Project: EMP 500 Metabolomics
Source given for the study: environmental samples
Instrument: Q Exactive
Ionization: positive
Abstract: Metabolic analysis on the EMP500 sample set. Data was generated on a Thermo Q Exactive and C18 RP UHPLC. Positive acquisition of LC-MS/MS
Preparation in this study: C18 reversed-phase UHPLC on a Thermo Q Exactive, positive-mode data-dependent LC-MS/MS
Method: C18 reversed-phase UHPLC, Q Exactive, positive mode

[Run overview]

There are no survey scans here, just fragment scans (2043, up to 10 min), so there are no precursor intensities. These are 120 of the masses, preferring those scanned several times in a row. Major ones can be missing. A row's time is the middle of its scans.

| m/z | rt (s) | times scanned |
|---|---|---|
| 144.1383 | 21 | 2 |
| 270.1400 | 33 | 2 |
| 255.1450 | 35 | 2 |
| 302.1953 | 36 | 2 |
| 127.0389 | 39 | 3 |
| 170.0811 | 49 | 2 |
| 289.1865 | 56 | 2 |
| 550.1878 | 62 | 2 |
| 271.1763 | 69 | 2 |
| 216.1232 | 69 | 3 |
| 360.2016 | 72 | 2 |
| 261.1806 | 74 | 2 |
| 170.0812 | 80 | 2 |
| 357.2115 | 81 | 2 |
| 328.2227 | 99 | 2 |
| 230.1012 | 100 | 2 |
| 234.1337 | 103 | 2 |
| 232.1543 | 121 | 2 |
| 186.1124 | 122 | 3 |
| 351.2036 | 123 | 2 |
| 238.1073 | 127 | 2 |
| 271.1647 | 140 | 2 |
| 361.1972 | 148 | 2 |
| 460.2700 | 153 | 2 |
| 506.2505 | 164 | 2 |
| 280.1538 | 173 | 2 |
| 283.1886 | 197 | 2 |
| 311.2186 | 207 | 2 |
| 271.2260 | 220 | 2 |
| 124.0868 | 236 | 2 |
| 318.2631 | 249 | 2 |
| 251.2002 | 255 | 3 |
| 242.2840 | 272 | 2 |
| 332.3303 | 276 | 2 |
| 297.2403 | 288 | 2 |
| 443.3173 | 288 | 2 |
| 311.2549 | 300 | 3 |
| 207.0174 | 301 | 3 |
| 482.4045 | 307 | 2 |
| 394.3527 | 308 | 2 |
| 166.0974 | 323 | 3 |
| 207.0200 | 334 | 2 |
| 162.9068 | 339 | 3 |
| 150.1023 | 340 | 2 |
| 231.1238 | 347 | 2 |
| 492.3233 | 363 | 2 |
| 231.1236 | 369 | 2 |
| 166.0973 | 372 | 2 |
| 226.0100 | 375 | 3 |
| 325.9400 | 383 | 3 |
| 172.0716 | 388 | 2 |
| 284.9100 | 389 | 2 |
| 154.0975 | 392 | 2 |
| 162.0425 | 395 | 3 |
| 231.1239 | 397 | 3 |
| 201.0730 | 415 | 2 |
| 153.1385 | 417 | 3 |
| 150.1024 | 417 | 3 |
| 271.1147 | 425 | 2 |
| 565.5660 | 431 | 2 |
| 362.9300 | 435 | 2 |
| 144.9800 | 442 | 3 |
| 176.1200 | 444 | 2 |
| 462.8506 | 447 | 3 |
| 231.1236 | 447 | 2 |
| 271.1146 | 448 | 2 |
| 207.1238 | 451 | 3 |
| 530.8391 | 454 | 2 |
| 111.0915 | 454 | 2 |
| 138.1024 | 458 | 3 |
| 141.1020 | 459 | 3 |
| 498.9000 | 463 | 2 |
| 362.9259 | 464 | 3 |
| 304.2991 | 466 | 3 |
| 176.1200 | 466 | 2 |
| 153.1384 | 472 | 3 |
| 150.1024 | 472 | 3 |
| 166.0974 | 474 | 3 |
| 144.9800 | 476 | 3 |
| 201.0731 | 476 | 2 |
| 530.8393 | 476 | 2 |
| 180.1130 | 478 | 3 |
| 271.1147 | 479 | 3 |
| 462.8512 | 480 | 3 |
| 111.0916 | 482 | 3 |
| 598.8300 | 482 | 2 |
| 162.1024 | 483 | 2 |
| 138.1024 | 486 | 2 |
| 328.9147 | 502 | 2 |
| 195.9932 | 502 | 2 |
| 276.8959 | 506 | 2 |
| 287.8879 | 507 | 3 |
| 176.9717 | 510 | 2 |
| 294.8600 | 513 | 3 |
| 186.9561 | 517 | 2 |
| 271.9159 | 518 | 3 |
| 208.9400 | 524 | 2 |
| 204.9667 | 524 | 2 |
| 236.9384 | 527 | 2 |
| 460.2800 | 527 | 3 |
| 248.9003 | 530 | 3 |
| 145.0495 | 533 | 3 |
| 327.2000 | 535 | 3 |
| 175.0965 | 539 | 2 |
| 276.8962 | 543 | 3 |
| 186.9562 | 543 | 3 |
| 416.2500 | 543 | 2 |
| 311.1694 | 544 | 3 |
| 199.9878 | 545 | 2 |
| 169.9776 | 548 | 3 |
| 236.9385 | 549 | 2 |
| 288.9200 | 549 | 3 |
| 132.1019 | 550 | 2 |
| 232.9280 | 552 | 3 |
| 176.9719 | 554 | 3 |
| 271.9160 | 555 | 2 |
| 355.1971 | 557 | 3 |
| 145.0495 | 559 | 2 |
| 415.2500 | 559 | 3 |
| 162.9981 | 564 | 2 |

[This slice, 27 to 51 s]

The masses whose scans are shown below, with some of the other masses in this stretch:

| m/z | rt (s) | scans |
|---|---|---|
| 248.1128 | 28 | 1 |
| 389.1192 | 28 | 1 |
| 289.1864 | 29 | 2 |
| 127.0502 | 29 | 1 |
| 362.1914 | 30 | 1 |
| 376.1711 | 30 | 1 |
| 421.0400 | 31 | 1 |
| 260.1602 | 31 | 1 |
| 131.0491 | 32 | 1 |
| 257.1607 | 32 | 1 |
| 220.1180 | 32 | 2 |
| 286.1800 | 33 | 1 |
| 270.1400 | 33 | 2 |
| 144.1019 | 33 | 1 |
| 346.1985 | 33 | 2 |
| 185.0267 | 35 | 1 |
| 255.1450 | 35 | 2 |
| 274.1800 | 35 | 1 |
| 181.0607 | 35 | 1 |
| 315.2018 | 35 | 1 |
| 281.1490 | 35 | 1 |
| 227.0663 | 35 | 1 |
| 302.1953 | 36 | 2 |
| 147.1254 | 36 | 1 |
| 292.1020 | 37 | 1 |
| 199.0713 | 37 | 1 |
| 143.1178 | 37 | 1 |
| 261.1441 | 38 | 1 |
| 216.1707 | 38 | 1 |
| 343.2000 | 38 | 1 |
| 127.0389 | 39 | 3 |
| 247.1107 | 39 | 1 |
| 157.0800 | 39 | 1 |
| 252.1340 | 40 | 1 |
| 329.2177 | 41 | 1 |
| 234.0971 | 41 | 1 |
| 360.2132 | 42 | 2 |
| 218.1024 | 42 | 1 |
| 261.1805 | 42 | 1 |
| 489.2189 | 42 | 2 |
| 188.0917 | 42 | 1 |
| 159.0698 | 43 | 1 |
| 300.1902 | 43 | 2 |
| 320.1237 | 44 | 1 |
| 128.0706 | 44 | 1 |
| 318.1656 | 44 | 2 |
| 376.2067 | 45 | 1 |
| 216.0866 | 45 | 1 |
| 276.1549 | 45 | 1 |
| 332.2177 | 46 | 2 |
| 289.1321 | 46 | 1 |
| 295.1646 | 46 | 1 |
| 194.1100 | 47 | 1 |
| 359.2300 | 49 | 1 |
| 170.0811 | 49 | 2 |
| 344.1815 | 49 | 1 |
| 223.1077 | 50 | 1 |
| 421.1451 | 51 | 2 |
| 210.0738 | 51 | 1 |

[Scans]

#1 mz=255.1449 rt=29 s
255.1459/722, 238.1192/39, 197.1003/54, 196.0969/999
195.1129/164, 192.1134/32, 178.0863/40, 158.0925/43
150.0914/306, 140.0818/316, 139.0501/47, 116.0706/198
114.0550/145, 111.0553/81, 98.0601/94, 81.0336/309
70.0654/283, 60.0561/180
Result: C11H19N4O3+; most likely C11H18N4O3 as [M+H]+. No structure assigned.
Peak assignments: 255.1459 C11H19N4O3+ (precursor); 196.0969 C10H14NO3+ loss of CH5N3; 195.1129 C10H15N2O2+ loss of CH4N2O; 158.0925 C6H12N3O2+ loss of C5H7NO; 150.0914 C9H12NO+ loss of C2H7N3O2; 140.0818 C6H10N3O+ loss of C5H9NO2; 139.0501 C6H7N2O2+ loss of C5H12N2O; 116.0706 C5H10NO2+ loss of C6H9N3O; 114.0550 C5H8NO2+ loss of C6H11N3O; 111.0553 C5H7N2O+ loss of C6H12N2O2; 98.0601 C5H8NO+ loss of C6H11N3O2; 81.0336 C5H5O+ loss of C6H14N4O2; 70.0654 C4H8N+ loss of C7H11N3O3

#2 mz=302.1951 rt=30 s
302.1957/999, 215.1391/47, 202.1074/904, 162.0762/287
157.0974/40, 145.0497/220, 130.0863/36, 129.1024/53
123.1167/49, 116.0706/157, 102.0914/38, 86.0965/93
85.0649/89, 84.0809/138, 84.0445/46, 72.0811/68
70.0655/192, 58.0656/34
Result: [M+H]+ of C15H27NO5; best candidate, uncertain: CC1(C)CC(O)CC(C)(C)N1CCOC(=O)CCC(=O)O.
Peak assignments: 302.1957 C15H28NO5+ (precursor); 202.1074 C9H16NO4+ loss of C6H12O; 162.0762 C6H12NO4+ loss of C9H16O; 145.0497 C6H9O4+ loss of C9H19NO; 130.0863 C6H12NO2+ loss of C9H16O3; 123.1167 C9H15+ loss of C6H13NO5; 116.0706 C5H10NO2+ loss of C10H18O3; 102.0914 C5H12NO+; 86.0965 C5H12N+; 85.0649 C5H9O+; 84.0809 C5H10N+; 84.0445 C4H6NO+; 72.0811 C4H10N+; 70.0655 C4H8N+
Structure candidates for C15H27NO5 [M+H]+, most likely first: CC1(C)CC(O)CC(C)(C)N1CCOC(=O)CCC(=O)O, p=69%; none of these, p=31%

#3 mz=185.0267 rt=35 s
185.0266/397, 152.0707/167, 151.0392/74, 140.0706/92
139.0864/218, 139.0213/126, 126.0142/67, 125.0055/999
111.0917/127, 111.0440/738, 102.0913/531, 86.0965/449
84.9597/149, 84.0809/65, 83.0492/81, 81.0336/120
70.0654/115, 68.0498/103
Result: Neutral losses: CH2O2 to 139.0213, C2H4O2 to 125.0055. Fragments with one fitting formula: 83.0492 C5H7O+, 81.0336 C5H5O+.

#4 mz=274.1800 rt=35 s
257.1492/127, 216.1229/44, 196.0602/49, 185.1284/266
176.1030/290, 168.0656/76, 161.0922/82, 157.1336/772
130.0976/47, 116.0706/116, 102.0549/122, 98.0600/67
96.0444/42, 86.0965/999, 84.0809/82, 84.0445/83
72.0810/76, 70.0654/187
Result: Tentative composition C17H24NO2+. This scan alone may not settle the call. Much of the strong signal is not assigned to this ion.

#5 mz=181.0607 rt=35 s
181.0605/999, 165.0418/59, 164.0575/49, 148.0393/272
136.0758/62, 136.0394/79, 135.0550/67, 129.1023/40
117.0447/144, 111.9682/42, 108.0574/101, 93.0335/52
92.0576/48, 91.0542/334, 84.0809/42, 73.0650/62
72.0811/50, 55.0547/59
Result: Composition C8H9N2O3+; not identified further. May be an in-source fragment.
Peak assignments: 181.0605 C8H9N2O3+ (precursor); 165.0418 C8H7NO3+•; 164.0575 C8H8N2O2+•; 136.0394 C7H6NO2+ loss of CH3NO; 135.0550 C7H7N2O+ loss of CH2O2; 117.0447 C7H5N2+ loss of CH2O2 + H2O; 108.0574 C7H8O+•; 93.0335 C6H5O+ loss of C2H4N2O2; 91.0542 C7H7+ loss of CH2N2O3; 55.0547 C4H7+ loss of C4H2N2O3

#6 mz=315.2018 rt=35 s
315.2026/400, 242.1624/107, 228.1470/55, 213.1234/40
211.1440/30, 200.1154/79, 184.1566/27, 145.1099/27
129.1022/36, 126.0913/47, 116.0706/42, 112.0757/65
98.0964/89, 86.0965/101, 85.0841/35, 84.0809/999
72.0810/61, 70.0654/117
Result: Tentative composition C14H27N4O4+. The call may need more than this one scan.
Peak assignments: 315.2026 C14H27N4O4+ (precursor); 126.0913 C7H12NO+ loss of C7H15N3O3; 116.0706 C5H10NO2+ loss of C9H17N3O2; 112.0757 C6H10NO+; 98.0964 C6H12N+; 86.0965 C5H12N+; 84.0809 C5H10N+; 72.0810 C4H10N+; 70.0654 C4H8N+

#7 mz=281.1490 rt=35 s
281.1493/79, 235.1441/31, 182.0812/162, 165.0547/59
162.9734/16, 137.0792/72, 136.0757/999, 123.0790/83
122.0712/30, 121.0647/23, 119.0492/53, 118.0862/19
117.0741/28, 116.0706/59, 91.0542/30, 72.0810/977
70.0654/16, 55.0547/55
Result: Tentatively Val-Tyr, CC(C)C(N)C(=O)NC(Cc1ccc(O)cc1)C(=O)O or a related isomer (C14H20N2O4, [M+H]+).
Peak assignments: 281.1493 C14H21N2O4+ (precursor); 182.0812 C9H12NO3+ loss of C5H9NO; 165.0547 C9H9O3+ loss of C5H12N2O; 136.0757 C8H10NO+ loss of C6H11NO3; 119.0492 C8H7O+ loss of C6H14N2O3; 116.0706 C5H10NO2+ loss of C9H11NO2; 72.0810 C4H10N+; 55.0547 C4H7+
Structure candidates for C14H20N2O4 [M+H]+, most likely first: Val-Tyr, CC(C)C(N)C(=O)NC(Cc1ccc(O)cc1)C(=O)O, p=22%; Tyrosyl-Valine, CC(C)C(NC(=O)C(N)Cc1ccc(O)cc1)C(=O)O, p=5%; none of these, p=73%

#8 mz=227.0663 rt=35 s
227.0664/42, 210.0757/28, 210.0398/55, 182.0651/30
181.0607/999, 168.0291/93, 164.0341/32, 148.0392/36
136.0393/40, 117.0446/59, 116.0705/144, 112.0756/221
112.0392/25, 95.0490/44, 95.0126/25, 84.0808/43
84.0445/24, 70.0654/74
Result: Tentative: 3-nitro-l-tyrosine (C9H10N2O5, [M+H]+), NC(Cc1ccc(O)c([N+](=O)[O-])c1)C(=O)O, or a close isomer.
Peak assignments: 227.0664 C9H11N2O5+ (precursor); 210.0398 C9H8NO5+ loss of NH3; 181.0607 C8H9N2O3+ loss of CH2O2; 168.0291 C7H6NO4+ loss of C2H5NO; 164.0341 C8H6NO3+ loss of CH5NO2; 148.0392 C8H6NO2+ loss of CH5NO3; 136.0393 C7H6NO2+ loss of C2H5NO3; 117.0446 C7H5N2+ loss of C2H6O5

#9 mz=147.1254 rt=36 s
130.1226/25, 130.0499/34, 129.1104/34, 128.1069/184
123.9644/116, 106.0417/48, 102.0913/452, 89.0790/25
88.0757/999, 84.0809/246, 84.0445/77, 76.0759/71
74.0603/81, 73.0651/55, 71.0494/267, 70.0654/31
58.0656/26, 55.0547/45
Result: Fragments with one fitting formula: 102.0913 C5H12NO+, 88.0757 C4H10NO+, 76.0759 C3H10NO+, 74.0603 C3H8NO+, 73.0651 C4H9O+.

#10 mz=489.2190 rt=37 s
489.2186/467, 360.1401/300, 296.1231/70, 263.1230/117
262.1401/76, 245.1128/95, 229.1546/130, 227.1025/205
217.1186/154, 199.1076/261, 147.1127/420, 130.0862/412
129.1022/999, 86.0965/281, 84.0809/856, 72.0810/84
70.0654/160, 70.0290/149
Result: Fragments with one fitting formula: 147.1127 C6H15N2O2+, 86.0965 C5H12N+, 84.0809 C5H10N+, 72.0810 C4H10N+, 70.0654 C4H8N+, 70.0290 C3H4NO+. Candidate ion formulas, none certain: C20H33N4O10+ 0.16.

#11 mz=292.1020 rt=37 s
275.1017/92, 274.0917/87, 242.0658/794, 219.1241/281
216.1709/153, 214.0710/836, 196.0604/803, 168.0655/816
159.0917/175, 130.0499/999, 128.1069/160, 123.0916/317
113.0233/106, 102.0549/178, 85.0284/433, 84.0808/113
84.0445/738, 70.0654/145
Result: Composition C11H18NO8+; not identified further.
Peak assignments: 274.0917 C11H16NO7+ loss of H2O; 242.0658 C10H12NO6+; 214.0710 C9H12NO5+ loss of C2H6O3; 196.0604 C9H10NO4+; 168.0655 C8H10NO3+ loss of C3H8O5; 130.0499 C5H8NO3+ loss of C6H10O5; 128.1069 C7H14NO+ loss of C4H4O7; 113.0233 C5H5O3+ loss of C6H13NO5; 102.0549 C4H8NO2+ loss of C7H10O6; 85.0284 C4H5O2+; 84.0808 C5H10N+; 84.0445 C4H6NO+; 70.0654 C4H8N+

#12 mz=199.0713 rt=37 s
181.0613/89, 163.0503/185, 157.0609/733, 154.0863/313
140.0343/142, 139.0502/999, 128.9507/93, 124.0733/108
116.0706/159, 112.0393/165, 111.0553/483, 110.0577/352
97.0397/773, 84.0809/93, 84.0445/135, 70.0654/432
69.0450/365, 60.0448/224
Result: Composition C8H11N2O4+; not identified further.
Peak assignments: 181.0613 C8H9N2O3+ loss of H2O; 163.0503 C8H7N2O2+ loss of 2 H2O; 157.0609 C6H9N2O3+ loss of C2H2O; 140.0343 C6H6NO3+ loss of C2H5NO; 139.0502 C6H7N2O2+ loss of C2H4O2; 116.0706 C5H10NO2+ loss of C3HNO2; 112.0393 C5H6NO2+ loss of C3H5NO2; 111.0553 C5H7N2O+ loss of C3H4O3; 97.0397 C4H5N2O+ loss of C4H6O3; 84.0809 C5H10N+ loss of C3HNO4; 84.0445 C4H6NO+ loss of C4H5NO3; 70.0654 C4H8N+ loss of C4H3NO4; 69.0450 C3H5N2+ loss of C5H6O4; 60.0448 C2H6NO+ loss of C6H5NO3

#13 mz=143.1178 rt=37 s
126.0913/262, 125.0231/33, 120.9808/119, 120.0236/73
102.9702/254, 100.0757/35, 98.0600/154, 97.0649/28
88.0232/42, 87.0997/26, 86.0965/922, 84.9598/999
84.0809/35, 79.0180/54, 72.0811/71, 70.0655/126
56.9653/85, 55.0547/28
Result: Tentative composition C7H15N2O+.
Peak assignments: 126.0913 C7H12NO+ loss of NH3; 98.0600 C5H8NO+ loss of C2H7N; 86.0965 C5H12N+ loss of C2H3NO; 72.0811 C4H10N+ loss of C3H5NO; 70.0655 C4H8N+ loss of C3H7NO

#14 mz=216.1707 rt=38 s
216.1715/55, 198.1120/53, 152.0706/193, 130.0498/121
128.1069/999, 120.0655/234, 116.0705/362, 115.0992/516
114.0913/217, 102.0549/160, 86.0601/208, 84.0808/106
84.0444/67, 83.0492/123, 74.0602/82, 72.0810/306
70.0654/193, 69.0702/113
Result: Tentative composition C10H22N3O2+. The call may need more than this one scan.
Peak assignments: 216.1715 C10H22N3O2+ (precursor); 128.1069 C7H14NO+ loss of C3H8N2O; 116.0705 C5H10NO2+ loss of C5H12N2; 114.0913 C6H12NO+ loss of C4H10N2O; 102.0549 C4H8NO2+ loss of C6H14N2; 86.0601 C4H8NO+ loss of C6H14N2O; 84.0808 C5H10N+ loss of C5H12N2O2; 84.0444 C4H6NO+ loss of C6H16N2O; 83.0492 C5H7O+ loss of C5H15N3O; 74.0602 C3H8NO+ loss of C7H14N2O; 72.0810 C4H10N+ loss of C6H12N2O2; 70.0654 C4H8N+ loss of C6H14N2O2; 69.0702 C5H9+ loss of C5H13N3O2

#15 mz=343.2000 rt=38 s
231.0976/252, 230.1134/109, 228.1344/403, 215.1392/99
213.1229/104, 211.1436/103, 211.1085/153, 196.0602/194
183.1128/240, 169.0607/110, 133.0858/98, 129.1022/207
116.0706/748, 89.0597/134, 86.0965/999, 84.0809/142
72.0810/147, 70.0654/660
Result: Fragments with one fitting formula: 169.0607 C7H9N2O3+, 116.0706 C5H10NO2+, 89.0597 C4H9O2+, 86.0965 C5H12N+, 84.0809 C5H10N+, 72.0810 C4H10N+, 70.0654 C4H8N+.

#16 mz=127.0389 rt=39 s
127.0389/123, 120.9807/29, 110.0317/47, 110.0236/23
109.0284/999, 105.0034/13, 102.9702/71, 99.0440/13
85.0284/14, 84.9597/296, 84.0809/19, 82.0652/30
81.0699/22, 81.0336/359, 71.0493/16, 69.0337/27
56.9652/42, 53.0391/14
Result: Composition C6H7O3+; not identified further.
Peak assignments: 127.0389 C6H7O3+ (precursor); 109.0284 C6H5O2+ loss of H2O; 81.0336 C5H5O+ loss of CH2O2

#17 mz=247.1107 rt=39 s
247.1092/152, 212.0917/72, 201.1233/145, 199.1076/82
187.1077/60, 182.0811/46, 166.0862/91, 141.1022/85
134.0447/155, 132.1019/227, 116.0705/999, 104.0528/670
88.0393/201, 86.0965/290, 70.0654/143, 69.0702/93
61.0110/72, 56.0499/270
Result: [M+H]+ of C10H18N2O3S; probably Methionylproline, CSCCC(N)C(=O)N1CCCC1C(=O)O or a near isomer. Likely class: Carboxylic acids and derivatives.
Peak assignments: 247.1092 C10H19N2O3S+ (precursor); 201.1233 C9H17N2O3+ loss of CH2S; 199.1076 C9H15N2O3+ loss of CH4S; 187.1077 C8H15N2O3+ loss of C2H4S; 182.0811 C9H12NO3+; 166.0862 C9H12NO2+; 141.1022 C7H13N2O+ loss of C3H6O2S; 132.1019 C6H14NO2+ loss of C4H5NOS; 116.0705 C5H10NO2+ loss of C5H9NOS; 104.0528 C4H10NS+ loss of C6H9NO3; 88.0393 C3H6NO2+ loss of C7H13NOS; 86.0965 C5H12N+ loss of C5H7NO3S; 70.0654 C4H8N+ loss of C6H11NO3S; 69.0702 C5H9+ loss of C5H10N2O3S; 61.0110 C2H5S+ loss of C8H14N2O3; 56.0499 C3H6N+ loss of C7H13NO3S

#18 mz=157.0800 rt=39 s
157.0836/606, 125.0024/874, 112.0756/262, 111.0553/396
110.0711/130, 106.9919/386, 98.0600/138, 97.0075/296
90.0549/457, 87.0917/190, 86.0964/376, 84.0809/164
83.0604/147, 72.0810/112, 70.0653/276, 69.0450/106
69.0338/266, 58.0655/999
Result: Fragments with one fitting formula: 84.0809 C5H10N+, 83.0604 C4H7N2+, 72.0810 C4H10N+, 70.0653 C4H8N+, 69.0450 C3H5N2+, 58.0655 C3H8N+.

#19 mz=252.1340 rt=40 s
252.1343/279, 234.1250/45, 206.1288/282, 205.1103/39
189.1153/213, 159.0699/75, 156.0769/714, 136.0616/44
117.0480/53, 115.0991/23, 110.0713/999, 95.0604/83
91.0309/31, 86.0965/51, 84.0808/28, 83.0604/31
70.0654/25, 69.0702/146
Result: C12H18N3O3+; most likely C12H17N3O3 as [M+H]+. No structure assigned.
Peak assignments: 252.1343 C12H18N3O3+ (precursor); 206.1288 C11H16N3O+ loss of CH2O2; 156.0769 C6H10N3O2+ loss of C6H8O; 110.0713 C5H8N3+ loss of C7H10O3; 95.0604 C5H7N2+ loss of C7H11NO3; 86.0965 C5H12N+ loss of C7H6N2O3; 69.0702 C5H9+ loss of C7H9N3O3
Structure candidates for C12H17N3O3 [M+H]+, most likely first: CCCC=CC(=O)NC(Cc1cnc[nH]1)C(=O)O (in silico), p=17%; none of these, p=83%

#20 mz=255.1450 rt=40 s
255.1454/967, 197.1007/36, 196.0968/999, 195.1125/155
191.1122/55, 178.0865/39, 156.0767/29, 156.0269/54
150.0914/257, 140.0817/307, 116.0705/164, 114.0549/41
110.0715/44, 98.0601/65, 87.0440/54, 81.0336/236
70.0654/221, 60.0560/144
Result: C11H19N4O3+; most likely C11H18N4O3 as [M+H]+. No structure assigned.
Peak assignments: 255.1454 C11H19N4O3+ (precursor); 196.0968 C10H14NO3+ loss of CH5N3; 195.1125 C10H15N2O2+ loss of CH4N2O; 150.0914 C9H12NO+ loss of C2H7N3O2; 140.0817 C6H10N3O+ loss of C5H9NO2; 116.0705 C5H10NO2+ loss of C6H9N3O; 114.0549 C5H8NO2+ loss of C6H11N3O; 110.0715 C5H8N3+ loss of C6H11NO3; 98.0601 C5H8NO+ loss of C6H11N3O2; 87.0440 C4H7O2+ loss of C7H12N4O; 81.0336 C5H5O+ loss of C6H14N4O2; 70.0654 C4H8N+ loss of C7H11N3O3

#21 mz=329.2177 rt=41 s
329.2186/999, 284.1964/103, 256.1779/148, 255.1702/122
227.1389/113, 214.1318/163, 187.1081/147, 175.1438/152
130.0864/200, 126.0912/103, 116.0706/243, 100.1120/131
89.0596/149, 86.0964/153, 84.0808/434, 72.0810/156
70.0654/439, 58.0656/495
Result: Neutral losses: CH3NO to 284.1964. Fragments with one fitting formula: 130.0864 C6H12NO2+, 116.0706 C5H10NO2+, 100.1120 C6H14N+, 89.0596 C4H9O2+, 86.0964 C5H12N+, 84.0808 C5H10N+, 72.0810 C4H10N+, 70.0654 C4H8N+, 58.0656 C3H8N+. Candidate ion formulas, none certain: C15H29N4O4+ 0.33.

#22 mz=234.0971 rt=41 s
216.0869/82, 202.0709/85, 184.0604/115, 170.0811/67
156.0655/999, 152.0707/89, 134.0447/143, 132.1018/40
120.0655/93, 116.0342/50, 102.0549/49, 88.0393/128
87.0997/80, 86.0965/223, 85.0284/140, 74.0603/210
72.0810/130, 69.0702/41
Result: C9H16NO6+; most likely C9H15NO6 as [M+H]+. No structure assigned. Likely class: Carboxylic acids and derivatives.
Peak assignments: 216.0869 C9H14NO5+ loss of H2O; 202.0709 C8H12NO5+ loss of CH4O; 184.0604 C8H10NO4+; 170.0811 C8H12NO3+ loss of CH2O2 + H2O; 156.0655 C7H10NO3+ loss of C2H6O3; 152.0707 C8H10NO2+; 134.0447 C4H8NO4+ loss of C5H8O2; 132.1018 C6H14NO2+ loss of C3H2O4; 120.0655 C4H10NO3+ loss of C5H6O3; 116.0342 C4H6NO3+ loss of C5H10O3; 102.0549 C4H8NO2+ loss of C5H8O4; 88.0393 C3H6NO2+ loss of C6H10O4; 86.0965 C5H12N+ loss of C4H4O6; 85.0284 C4H5O2+ loss of C5H11NO4; 74.0603 C3H8NO+ loss of C6H8O5; 72.0810 C4H10N+ loss of C5H6O6; 69.0702 C5H9+ loss of C4H7NO6

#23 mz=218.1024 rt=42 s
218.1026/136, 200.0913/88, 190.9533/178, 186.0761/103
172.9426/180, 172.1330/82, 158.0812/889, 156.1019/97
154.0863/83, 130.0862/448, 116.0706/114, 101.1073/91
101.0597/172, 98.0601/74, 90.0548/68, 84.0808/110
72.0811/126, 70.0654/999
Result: C9H16NO5+; most likely C9H15NO5 as [M+H]+. No structure assigned.
Peak assignments: 218.1026 C9H16NO5+ (precursor); 200.0913 C9H14NO4+ loss of H2O; 186.0761 C8H12NO4+ loss of CH4O; 158.0812 C7H12NO3+ loss of C2H4O2; 156.1019 C8H14NO2+ loss of CH2O3; 154.0863 C8H12NO2+ loss of CH2O2 + H2O; 130.0862 C6H12NO2+ loss of C3H4O3; 116.0706 C5H10NO2+ loss of C4H6O3; 101.0597 C5H9O2+ loss of C4H7NO3; 98.0601 C5H8NO+ loss of C4H8O4; 90.0548 C3H8NO2+ loss of C6H8O3; 84.0808 C5H10N+ loss of C4H6O5; 72.0811 C4H10N+ loss of C5H6O5; 70.0654 C4H8N+ loss of C5H8O5

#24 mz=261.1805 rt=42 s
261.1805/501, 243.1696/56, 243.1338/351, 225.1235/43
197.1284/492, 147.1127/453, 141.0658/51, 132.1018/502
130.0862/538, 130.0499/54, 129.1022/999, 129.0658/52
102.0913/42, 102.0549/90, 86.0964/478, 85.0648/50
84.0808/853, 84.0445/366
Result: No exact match. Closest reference: isoleucyl-lysine, CCC(C)C(N)C(=O)NC(CCCCN)C(=O)O ([M+H]+ 260.1969), shifted by +0.9840 (+O -HN). Ion C12H25N2O4+, neutral C12H24N2O4. Likely change: NH replaced by O (such as amide to acid). The link is tentative.
Peak assignments: 261.1805 C12H25N2O4+ (precursor); 243.1696 C12H23N2O3+ loss of H2O; 197.1284 C10H17N2O2+; 147.1127 C6H15N2O2+ loss of C6H10O2; 132.1018 C6H14NO2+ loss of C6H11NO2; 130.0862 C6H12NO2+ loss of C6H13NO2; 130.0499 C5H8NO3+ loss of C7H17NO; 129.1022 C6H13N2O+ loss of C6H12O3; 129.0658 C5H9N2O2+ loss of C7H16O2; 102.0913 C5H12NO+ loss of C7H13NO3; 102.0549 C4H8NO2+ loss of C8H17NO2; 86.0964 C5H12N+ loss of C7H13NO4; 85.0648 C5H9O+ loss of C7H16N2O3; 84.0808 C5H10N+ loss of C7H15NO4; 84.0445 C4H6NO+ loss of C8H19NO3

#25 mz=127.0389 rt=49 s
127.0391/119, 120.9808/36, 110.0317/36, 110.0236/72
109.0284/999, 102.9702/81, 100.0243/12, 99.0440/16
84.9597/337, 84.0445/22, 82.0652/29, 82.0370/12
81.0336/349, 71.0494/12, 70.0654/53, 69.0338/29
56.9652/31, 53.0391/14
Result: Composition C6H7O3+; not identified further.
Peak assignments: 127.0391 C6H7O3+ (precursor); 109.0284 C6H5O2+ loss of H2O; 81.0336 C5H5O+ loss of CH2O2

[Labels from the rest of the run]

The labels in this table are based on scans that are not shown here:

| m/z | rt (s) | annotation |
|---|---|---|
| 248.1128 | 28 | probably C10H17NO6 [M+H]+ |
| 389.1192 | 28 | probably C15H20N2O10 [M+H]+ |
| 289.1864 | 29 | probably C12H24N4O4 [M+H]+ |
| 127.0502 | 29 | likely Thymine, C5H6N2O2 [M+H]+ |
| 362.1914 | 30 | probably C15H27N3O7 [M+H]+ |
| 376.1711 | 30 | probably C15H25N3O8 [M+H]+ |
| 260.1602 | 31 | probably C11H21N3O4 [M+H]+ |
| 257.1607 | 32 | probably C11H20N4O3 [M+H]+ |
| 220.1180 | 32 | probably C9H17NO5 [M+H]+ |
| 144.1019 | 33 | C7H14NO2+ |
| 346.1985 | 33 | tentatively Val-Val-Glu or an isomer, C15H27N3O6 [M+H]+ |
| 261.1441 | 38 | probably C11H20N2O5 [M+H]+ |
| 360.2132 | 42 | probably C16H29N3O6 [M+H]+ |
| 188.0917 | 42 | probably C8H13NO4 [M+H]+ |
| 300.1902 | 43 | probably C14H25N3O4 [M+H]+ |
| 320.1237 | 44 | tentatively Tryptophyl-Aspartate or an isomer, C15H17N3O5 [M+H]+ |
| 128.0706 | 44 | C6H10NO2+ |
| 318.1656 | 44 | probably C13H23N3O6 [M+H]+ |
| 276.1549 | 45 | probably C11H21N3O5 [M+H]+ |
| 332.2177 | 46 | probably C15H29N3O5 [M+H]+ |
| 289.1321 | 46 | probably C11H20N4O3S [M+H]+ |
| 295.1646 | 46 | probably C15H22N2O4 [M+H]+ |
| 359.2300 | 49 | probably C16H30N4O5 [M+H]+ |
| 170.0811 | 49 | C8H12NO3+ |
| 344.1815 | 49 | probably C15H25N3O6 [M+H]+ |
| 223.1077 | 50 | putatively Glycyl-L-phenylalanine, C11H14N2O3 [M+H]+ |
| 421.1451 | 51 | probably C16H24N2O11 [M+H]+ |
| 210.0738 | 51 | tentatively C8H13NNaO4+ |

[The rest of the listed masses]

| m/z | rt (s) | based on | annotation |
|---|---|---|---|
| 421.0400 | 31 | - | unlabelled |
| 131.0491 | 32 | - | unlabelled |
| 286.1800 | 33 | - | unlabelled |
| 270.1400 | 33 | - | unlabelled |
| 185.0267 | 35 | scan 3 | unlabelled |
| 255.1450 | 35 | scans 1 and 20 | probably C11H18N4O3 [M+H]+ |
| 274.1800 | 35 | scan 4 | tentatively C17H24NO2+ (the spectrum may be mixed) |
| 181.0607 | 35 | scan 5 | C8H9N2O3+ |
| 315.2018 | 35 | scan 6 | tentatively C14H27N4O4+ |
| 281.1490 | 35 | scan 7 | tentatively Val-Tyr or an isomer, C14H20N2O4 [M+H]+ |
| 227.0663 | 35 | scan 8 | tentatively 3-nitro-l-tyrosine or an isomer, C9H10N2O5 [M+H]+ |
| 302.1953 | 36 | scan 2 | tentatively CC1(C)CC(O)CC(C)(C)N1CCOC(=O)CCC(=O)O, C15H27NO5 [M+H]+, usually a lab contaminant |
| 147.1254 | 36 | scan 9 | unlabelled |
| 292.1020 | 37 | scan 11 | C11H18NO8+ |
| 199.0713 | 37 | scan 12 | C8H11N2O4+ |
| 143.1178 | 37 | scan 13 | tentatively C7H15N2O+ |
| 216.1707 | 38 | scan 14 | tentatively C10H22N3O2+ |
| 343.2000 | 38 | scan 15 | unlabelled |
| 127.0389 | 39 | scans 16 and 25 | C6H7O3+ |
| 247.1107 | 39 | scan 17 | likely Methionylproline or an isomer, C10H18N2O3S [M+H]+ |
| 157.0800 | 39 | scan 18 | unlabelled |
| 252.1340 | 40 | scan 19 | probably C12H17N3O3 [M+H]+ |
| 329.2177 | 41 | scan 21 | unlabelled |
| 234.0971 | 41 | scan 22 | probably C9H15NO6 [M+H]+ |
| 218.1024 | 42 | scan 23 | probably C9H15NO5 [M+H]+ |
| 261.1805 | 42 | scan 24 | probably C12H24N2O4 [M+H]+ |
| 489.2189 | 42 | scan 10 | unlabelled |
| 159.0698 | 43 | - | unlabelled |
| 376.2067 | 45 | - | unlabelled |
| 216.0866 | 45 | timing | probably [M+H-H2O]+ of the molecule that gives 234.0971 (C9H15NO6) |
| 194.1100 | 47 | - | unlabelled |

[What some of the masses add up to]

- At 41 s, 2 masses probably come from one molecule, C9H15NO6: 234.0971 [M+H]+ and 216.0866 [M+H-H2O]+.